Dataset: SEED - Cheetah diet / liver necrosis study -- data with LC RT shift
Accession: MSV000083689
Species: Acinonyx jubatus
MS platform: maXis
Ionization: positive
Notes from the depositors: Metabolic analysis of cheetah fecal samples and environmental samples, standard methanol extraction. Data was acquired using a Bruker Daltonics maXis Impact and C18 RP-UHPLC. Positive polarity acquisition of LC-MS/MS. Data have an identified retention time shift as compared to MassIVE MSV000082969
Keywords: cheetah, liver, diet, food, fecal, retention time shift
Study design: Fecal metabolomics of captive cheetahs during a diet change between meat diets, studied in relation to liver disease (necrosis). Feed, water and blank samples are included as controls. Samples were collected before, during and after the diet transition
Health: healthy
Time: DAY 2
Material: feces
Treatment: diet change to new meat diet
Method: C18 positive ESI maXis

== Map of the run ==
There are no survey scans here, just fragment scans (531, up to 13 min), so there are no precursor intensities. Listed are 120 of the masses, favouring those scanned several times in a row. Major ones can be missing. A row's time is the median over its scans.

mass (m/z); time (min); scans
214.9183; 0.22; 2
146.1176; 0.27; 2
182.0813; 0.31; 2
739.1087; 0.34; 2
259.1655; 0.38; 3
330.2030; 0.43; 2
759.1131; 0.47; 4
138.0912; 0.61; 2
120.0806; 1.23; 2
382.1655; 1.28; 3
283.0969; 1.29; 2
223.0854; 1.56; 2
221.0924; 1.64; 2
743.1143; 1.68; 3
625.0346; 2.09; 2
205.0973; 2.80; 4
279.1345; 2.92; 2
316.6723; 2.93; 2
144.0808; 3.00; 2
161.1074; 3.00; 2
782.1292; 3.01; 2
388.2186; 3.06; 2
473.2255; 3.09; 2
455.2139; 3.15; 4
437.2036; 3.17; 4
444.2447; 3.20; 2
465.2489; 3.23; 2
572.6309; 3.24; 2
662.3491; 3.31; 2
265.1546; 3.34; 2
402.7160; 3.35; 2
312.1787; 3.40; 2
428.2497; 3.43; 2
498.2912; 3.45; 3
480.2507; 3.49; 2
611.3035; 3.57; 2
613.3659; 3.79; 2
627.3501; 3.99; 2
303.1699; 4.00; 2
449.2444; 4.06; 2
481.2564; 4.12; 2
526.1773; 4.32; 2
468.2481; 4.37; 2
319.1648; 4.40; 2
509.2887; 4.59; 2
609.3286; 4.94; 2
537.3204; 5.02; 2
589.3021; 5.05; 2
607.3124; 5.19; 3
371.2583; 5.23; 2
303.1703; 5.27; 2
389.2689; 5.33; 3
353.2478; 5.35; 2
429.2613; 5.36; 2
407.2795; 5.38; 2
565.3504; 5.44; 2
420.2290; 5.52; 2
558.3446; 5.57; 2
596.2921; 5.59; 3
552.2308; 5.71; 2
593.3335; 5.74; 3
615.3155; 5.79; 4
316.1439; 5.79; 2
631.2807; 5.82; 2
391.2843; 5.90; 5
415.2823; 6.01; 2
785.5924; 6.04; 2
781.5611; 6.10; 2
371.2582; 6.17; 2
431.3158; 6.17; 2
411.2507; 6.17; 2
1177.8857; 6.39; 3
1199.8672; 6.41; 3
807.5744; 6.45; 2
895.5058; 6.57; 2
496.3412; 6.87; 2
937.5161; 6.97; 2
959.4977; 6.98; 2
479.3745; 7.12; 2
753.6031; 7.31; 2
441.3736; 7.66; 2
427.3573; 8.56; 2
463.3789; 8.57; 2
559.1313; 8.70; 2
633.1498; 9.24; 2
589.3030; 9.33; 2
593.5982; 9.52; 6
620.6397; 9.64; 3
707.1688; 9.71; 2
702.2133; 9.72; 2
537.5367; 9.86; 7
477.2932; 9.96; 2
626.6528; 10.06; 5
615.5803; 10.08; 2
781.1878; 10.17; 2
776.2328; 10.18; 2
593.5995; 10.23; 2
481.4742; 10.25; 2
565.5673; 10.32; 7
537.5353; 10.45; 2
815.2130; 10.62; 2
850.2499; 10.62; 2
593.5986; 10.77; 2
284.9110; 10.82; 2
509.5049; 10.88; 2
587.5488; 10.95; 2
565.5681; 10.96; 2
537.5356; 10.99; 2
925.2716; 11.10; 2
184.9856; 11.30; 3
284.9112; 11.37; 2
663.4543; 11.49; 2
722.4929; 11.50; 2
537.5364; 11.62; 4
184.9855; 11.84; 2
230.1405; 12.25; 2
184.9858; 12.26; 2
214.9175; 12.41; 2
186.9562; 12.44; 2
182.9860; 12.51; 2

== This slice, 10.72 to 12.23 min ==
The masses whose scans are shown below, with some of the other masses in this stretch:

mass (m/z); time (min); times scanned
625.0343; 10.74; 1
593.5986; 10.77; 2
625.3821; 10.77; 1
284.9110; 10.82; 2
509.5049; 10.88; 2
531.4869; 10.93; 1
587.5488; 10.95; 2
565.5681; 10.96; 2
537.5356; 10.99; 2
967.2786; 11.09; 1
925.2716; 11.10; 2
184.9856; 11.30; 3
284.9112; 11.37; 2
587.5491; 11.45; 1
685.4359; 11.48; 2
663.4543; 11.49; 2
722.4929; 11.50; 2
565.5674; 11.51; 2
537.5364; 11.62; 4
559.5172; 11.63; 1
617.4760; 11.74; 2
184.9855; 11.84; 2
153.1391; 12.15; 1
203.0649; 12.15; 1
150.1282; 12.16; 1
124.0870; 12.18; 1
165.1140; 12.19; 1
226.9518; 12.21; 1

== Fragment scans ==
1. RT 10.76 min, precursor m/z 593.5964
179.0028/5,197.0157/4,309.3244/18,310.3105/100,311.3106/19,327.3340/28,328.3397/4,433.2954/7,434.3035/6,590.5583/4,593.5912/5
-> Tentative composition C38H77N2O2+. A better scan would help confirm this.
Chance of each structure for C38H76N2O2 [M+H]+: CCCCCCCCCCCCCCCCCC(=O)NCCNC(=O)CCCCCCCCCCCCCCCCC 0.27; N-(2-aminoethyl)-N-octadecanoyloctadecanamide, CCCCCCCCCCCCCCCCCC(=O)N(CCN)C(=O)CCCCCCCCCCCCCCCCC 0.07; not listed 0.66
Peaks: 310.3105 = C20H40NO+; 593.5912 = C38H77N2O2+ (precursor)

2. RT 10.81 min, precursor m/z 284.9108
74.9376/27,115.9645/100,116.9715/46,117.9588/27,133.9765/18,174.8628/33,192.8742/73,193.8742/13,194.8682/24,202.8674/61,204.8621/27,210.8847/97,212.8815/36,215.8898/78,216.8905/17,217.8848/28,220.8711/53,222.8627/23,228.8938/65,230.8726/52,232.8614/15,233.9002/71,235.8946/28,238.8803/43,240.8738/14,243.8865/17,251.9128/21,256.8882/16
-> Likely inorganic or metal-containing ion.

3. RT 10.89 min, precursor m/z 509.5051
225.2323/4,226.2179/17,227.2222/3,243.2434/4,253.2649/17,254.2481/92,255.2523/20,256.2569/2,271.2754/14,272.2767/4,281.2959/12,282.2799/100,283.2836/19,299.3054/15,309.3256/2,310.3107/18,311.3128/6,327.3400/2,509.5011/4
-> Tentatively N-[2-(tetradecanoylamino)ethyl]hexadecanamide, CCCCCCCCCCCCCCCC(=O)NCCNC(=O)CCCCCCCCCCCCC or a related isomer (C32H64N2O2, [M+H]+). Likely class: Fatty Acyls.
Peaks: 243.2434 = C14H31N2O+; 253.2649 = C16H33N2+; 254.2481 = C16H32NO+; 271.2754 = C16H35N2O+; 281.2959 = C18H37N2+; 282.2799 = C18H36NO+; 299.3054 = C18H39N2O+; 310.3107 = C20H40NO+; 509.5011 = C32H65N2O2+ (precursor)

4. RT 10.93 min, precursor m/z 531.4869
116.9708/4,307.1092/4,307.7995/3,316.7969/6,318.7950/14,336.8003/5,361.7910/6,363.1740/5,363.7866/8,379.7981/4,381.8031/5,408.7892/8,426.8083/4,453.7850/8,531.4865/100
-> Appears at about the same time as scan 3, and the two masses fit one molecule, C32H64N2O2, as [M+H]+ there and [M+Na]+ here. That would make the ion C32H64N2NaO2+.

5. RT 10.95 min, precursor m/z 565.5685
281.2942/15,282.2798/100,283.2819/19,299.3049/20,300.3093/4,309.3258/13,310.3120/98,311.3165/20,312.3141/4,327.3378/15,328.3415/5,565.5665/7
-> Likely N-[2-(hexadecanoylamino)ethyl]octadecanamide, CCCCCCCCCCCCCCCCCC(=O)NCCNC(=O)CCCCCCCCCCCCCCC or a close isomer (C36H72N2O2, [M+H]+). Likely class: Fatty Acyls.
Peaks: 281.2942 = C18H37N2+; 282.2798 = C18H36NO+; 299.3049 = C18H39N2O+; 309.3258 = C20H41N2+; 327.3378 = C20H43N2O+; 565.5665 = C36H73N2O2+ (precursor)

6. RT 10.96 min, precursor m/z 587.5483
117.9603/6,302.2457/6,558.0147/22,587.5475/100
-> Elutes with scan 5, and together they fit one molecule, C36H72N2O2, as [M+H]+ there and [M+Na]+ here. The ion is then C36H72N2NaO2+.

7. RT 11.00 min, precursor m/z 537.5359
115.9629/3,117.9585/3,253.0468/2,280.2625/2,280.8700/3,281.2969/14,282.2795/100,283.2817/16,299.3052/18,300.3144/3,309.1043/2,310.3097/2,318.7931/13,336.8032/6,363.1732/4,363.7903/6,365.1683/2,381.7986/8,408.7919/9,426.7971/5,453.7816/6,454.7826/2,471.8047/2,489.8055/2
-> Tentatively N-[2-(hexadecanoylamino)ethyl]hexadecanamide, CCCCCCCCCCCCCCCC(=O)NCCNC(=O)CCCCCCCCCCCCCCC or a related isomer (C34H68N2O2, [M+H]+).
Peaks: 282.2795 = C18H36NO+; 299.3052 = C18H39N2O+

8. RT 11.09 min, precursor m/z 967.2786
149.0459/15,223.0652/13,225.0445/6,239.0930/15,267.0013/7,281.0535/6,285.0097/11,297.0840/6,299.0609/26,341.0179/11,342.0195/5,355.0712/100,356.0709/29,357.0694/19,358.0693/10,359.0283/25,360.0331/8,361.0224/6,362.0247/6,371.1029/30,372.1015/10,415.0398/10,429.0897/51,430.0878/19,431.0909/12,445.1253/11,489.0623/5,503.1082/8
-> Likely siloxane background ion.

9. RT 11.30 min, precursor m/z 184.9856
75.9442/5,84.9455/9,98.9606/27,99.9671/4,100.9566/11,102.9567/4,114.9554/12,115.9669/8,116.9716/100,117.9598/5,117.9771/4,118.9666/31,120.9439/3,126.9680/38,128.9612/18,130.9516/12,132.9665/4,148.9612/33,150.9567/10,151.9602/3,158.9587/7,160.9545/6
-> Likely inorganic or metal-containing ion.

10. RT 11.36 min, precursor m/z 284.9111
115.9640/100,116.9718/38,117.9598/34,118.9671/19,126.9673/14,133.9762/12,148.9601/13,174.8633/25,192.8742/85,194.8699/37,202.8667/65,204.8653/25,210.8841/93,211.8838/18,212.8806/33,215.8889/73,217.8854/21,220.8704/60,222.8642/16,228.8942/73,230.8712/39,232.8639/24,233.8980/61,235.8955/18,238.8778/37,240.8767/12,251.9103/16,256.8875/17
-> Likely inorganic or metal-containing ion.

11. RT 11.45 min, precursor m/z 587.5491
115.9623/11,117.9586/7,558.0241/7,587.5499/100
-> Likely inorganic or metal-containing ion. A better scan would help confirm this.

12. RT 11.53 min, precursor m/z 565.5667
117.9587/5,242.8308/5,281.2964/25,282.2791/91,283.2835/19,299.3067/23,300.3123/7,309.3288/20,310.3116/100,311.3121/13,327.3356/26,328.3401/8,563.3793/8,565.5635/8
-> Likely N-[2-(hexadecanoylamino)ethyl]octadecanamide, CCCCCCCCCCCCCCCCCC(=O)NCCNC(=O)CCCCCCCCCCCCCCC or a close isomer (C36H72N2O2, [M+H]+). Likely class: Fatty Acyls.
Peaks: 282.2791 = C18H36NO+; 299.3067 = C18H39N2O+; 310.3116 = C20H40NO+; 327.3356 = C20H43N2O+; 565.5635 = C36H73N2O2+ (precursor)

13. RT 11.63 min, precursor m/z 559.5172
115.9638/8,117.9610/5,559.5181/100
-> Tentative composition C34H68N2NaO2+. This ion alone may not settle the call.

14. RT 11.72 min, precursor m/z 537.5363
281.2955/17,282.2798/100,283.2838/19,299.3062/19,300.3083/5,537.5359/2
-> Tentatively N-[2-(hexadecanoylamino)ethyl]hexadecanamide, CCCCCCCCCCCCCCCC(=O)NCCNC(=O)CCCCCCCCCCCCCCC or a related isomer (C34H68N2O2, [M+H]+). Likely class: Fatty Acyls.
Peaks: 281.2955 = C18H37N2+; 282.2798 = C18H36NO+; 299.3062 = C18H39N2O+; 537.5359 = C34H69N2O2+ (precursor)

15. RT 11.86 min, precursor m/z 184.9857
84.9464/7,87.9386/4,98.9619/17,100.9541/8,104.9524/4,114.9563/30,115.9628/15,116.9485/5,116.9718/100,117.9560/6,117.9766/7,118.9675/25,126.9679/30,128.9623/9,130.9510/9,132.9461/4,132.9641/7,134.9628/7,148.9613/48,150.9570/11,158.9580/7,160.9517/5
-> Likely inorganic or metal-containing ion.

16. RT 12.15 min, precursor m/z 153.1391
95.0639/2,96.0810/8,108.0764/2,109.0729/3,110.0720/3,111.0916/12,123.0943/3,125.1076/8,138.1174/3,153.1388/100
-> Tentative composition C9H17N2+. Likely class: Azepanes. A better scan would help confirm this.
Peaks: 96.0810 = C6H10N+ (loss of C3H7N); 111.0916 = C6H11N2+ (loss of C3H6); 125.1076 = C7H13N2+ (loss of C2H4); 153.1388 = C9H17N2+ (precursor)

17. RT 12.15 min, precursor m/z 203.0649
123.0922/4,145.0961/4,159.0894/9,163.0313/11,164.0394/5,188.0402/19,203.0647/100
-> Tentative composition C11H11N2S+. A better scan would help confirm this.

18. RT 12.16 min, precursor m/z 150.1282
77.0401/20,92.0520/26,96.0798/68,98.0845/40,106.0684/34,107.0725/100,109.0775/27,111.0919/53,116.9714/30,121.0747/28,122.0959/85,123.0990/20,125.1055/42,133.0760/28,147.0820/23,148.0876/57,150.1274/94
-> Composition C10H16N+; not identified further. A better scan would help confirm this. Much of the strong signal is not assigned to this ion.

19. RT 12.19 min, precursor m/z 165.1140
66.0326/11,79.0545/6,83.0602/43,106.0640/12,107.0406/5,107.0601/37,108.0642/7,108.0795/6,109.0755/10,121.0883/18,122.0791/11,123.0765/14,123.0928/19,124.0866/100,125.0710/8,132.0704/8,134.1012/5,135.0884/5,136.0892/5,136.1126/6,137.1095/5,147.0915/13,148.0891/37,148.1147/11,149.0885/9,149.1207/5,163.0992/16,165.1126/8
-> Tentative composition C8H13N4+.
Peaks: 79.0545 = C6H7+ (loss of C2H6N4); 83.0602 = C4H7N2+ (loss of C4H6N2); 107.0601 = C6H7N2+ (loss of C2H6N2); 109.0755 = C6H9N2+ (loss of C2H4N2); 124.0866 = C6H10N3+ (loss of C2H3N); 165.1126 = C8H13N4+ (precursor)

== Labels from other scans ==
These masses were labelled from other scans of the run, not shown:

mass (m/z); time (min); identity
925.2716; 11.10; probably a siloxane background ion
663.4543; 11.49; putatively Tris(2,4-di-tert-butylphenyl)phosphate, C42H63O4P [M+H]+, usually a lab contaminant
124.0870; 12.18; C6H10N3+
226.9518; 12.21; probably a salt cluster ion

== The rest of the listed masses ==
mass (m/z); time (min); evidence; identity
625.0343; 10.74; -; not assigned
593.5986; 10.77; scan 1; tentatively C38H77N2O2+
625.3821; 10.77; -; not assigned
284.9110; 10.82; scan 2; probably an inorganic or metal-containing ion
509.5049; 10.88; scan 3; tentatively N-[2-(tetradecanoylamino)ethyl]hexadecanamide or an isomer, C32H64N2O2 [M+H]+, usually a lab contaminant
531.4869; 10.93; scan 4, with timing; probably [M+Na]+ of the molecule that gives 509.5049 (C32H64N2O2), usually a lab contaminant
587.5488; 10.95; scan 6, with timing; probably [M+Na]+ of the molecule that gives 565.5681 (likely N-[2-(hexadecanoylamino)ethyl]octadecanamide or an isomer), usually a lab contaminant
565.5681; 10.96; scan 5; likely N-[2-(hexadecanoylamino)ethyl]octadecanamide or an isomer, C36H72N2O2 [M+H]+, usually a lab contaminant
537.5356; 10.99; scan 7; tentatively N-[2-(hexadecanoylamino)ethyl]hexadecanamide or an isomer, C34H68N2O2 [M+H]+, usually a lab contaminant
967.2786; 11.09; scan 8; probably a siloxane background ion
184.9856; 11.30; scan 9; probably an inorganic or metal-containing ion
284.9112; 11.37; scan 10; probably an inorganic or metal-containing ion
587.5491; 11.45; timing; probably [M+Na]+ of the molecule that gives 565.5674 (likely N-[2-(hexadecanoylamino)ethyl]octadecanamide or an isomer), usually a lab contaminant
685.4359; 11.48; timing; probably [M+Na]+ of the molecule that gives 663.4543 (putatively Tris(2,4-di-tert-butylphenyl)phosphate), usually a lab contaminant
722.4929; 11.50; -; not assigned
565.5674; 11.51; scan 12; likely N-[2-(hexadecanoylamino)ethyl]octadecanamide or an isomer, C36H72N2O2 [M+H]+, usually a lab contaminant
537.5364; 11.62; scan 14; tentatively N-[2-(hexadecanoylamino)ethyl]hexadecanamide or an isomer, C34H68N2O2 [M+H]+, usually a lab contaminant
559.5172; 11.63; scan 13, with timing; probably [M+Na]+ of the molecule that gives 537.5364 (tentatively N-[2-(hexadecanoylamino)ethyl]hexadecanamide or an isomer), usually a lab contaminant
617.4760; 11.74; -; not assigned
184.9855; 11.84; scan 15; probably an inorganic or metal-containing ion
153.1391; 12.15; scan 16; tentatively C9H17N2+
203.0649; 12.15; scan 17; tentatively C11H11N2S+
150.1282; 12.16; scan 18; probably C10H16N+ (the spectrum may be mixed)
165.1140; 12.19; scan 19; tentatively C8H13N4+

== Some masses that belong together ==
- At 10.88 min, 2 masses probably come from one molecule, tentatively N-[2-(tetradecanoylamino)ethyl]hexadecanamide or an isomer (C32H64N2O2), usually a lab contaminant: 509.5049 [M+H]+ and 531.4869 [M+Na]+.
- At 10.96 min, 2 masses probably come from one molecule, likely N-[2-(hexadecanoylamino)ethyl]octadecanamide or an isomer (C36H72N2O2), usually a lab contaminant: 565.5681 [M+H]+ and 587.5488 [M+Na]+.
- At 11.49 min, 2 masses probably come from one molecule, putatively Tris(2,4-di-tert-butylphenyl)phosphate (C42H63O4P), usually a lab contaminant: 663.4543 [M+H]+ and 685.4359 [M+Na]+.
- At 11.51 min, 2 masses probably come from one molecule, likely N-[2-(hexadecanoylamino)ethyl]octadecanamide or an isomer (C36H72N2O2), usually a lab contaminant: 565.5674 [M+H]+ and 587.5491 [M+Na]+.
- At 11.62 min, 2 masses probably come from one molecule, tentatively N-[2-(hexadecanoylamino)ethyl]hexadecanamide or an isomer (C34H68N2O2), usually a lab contaminant: 537.5364 [M+H]+ and 559.5172 [M+Na]+.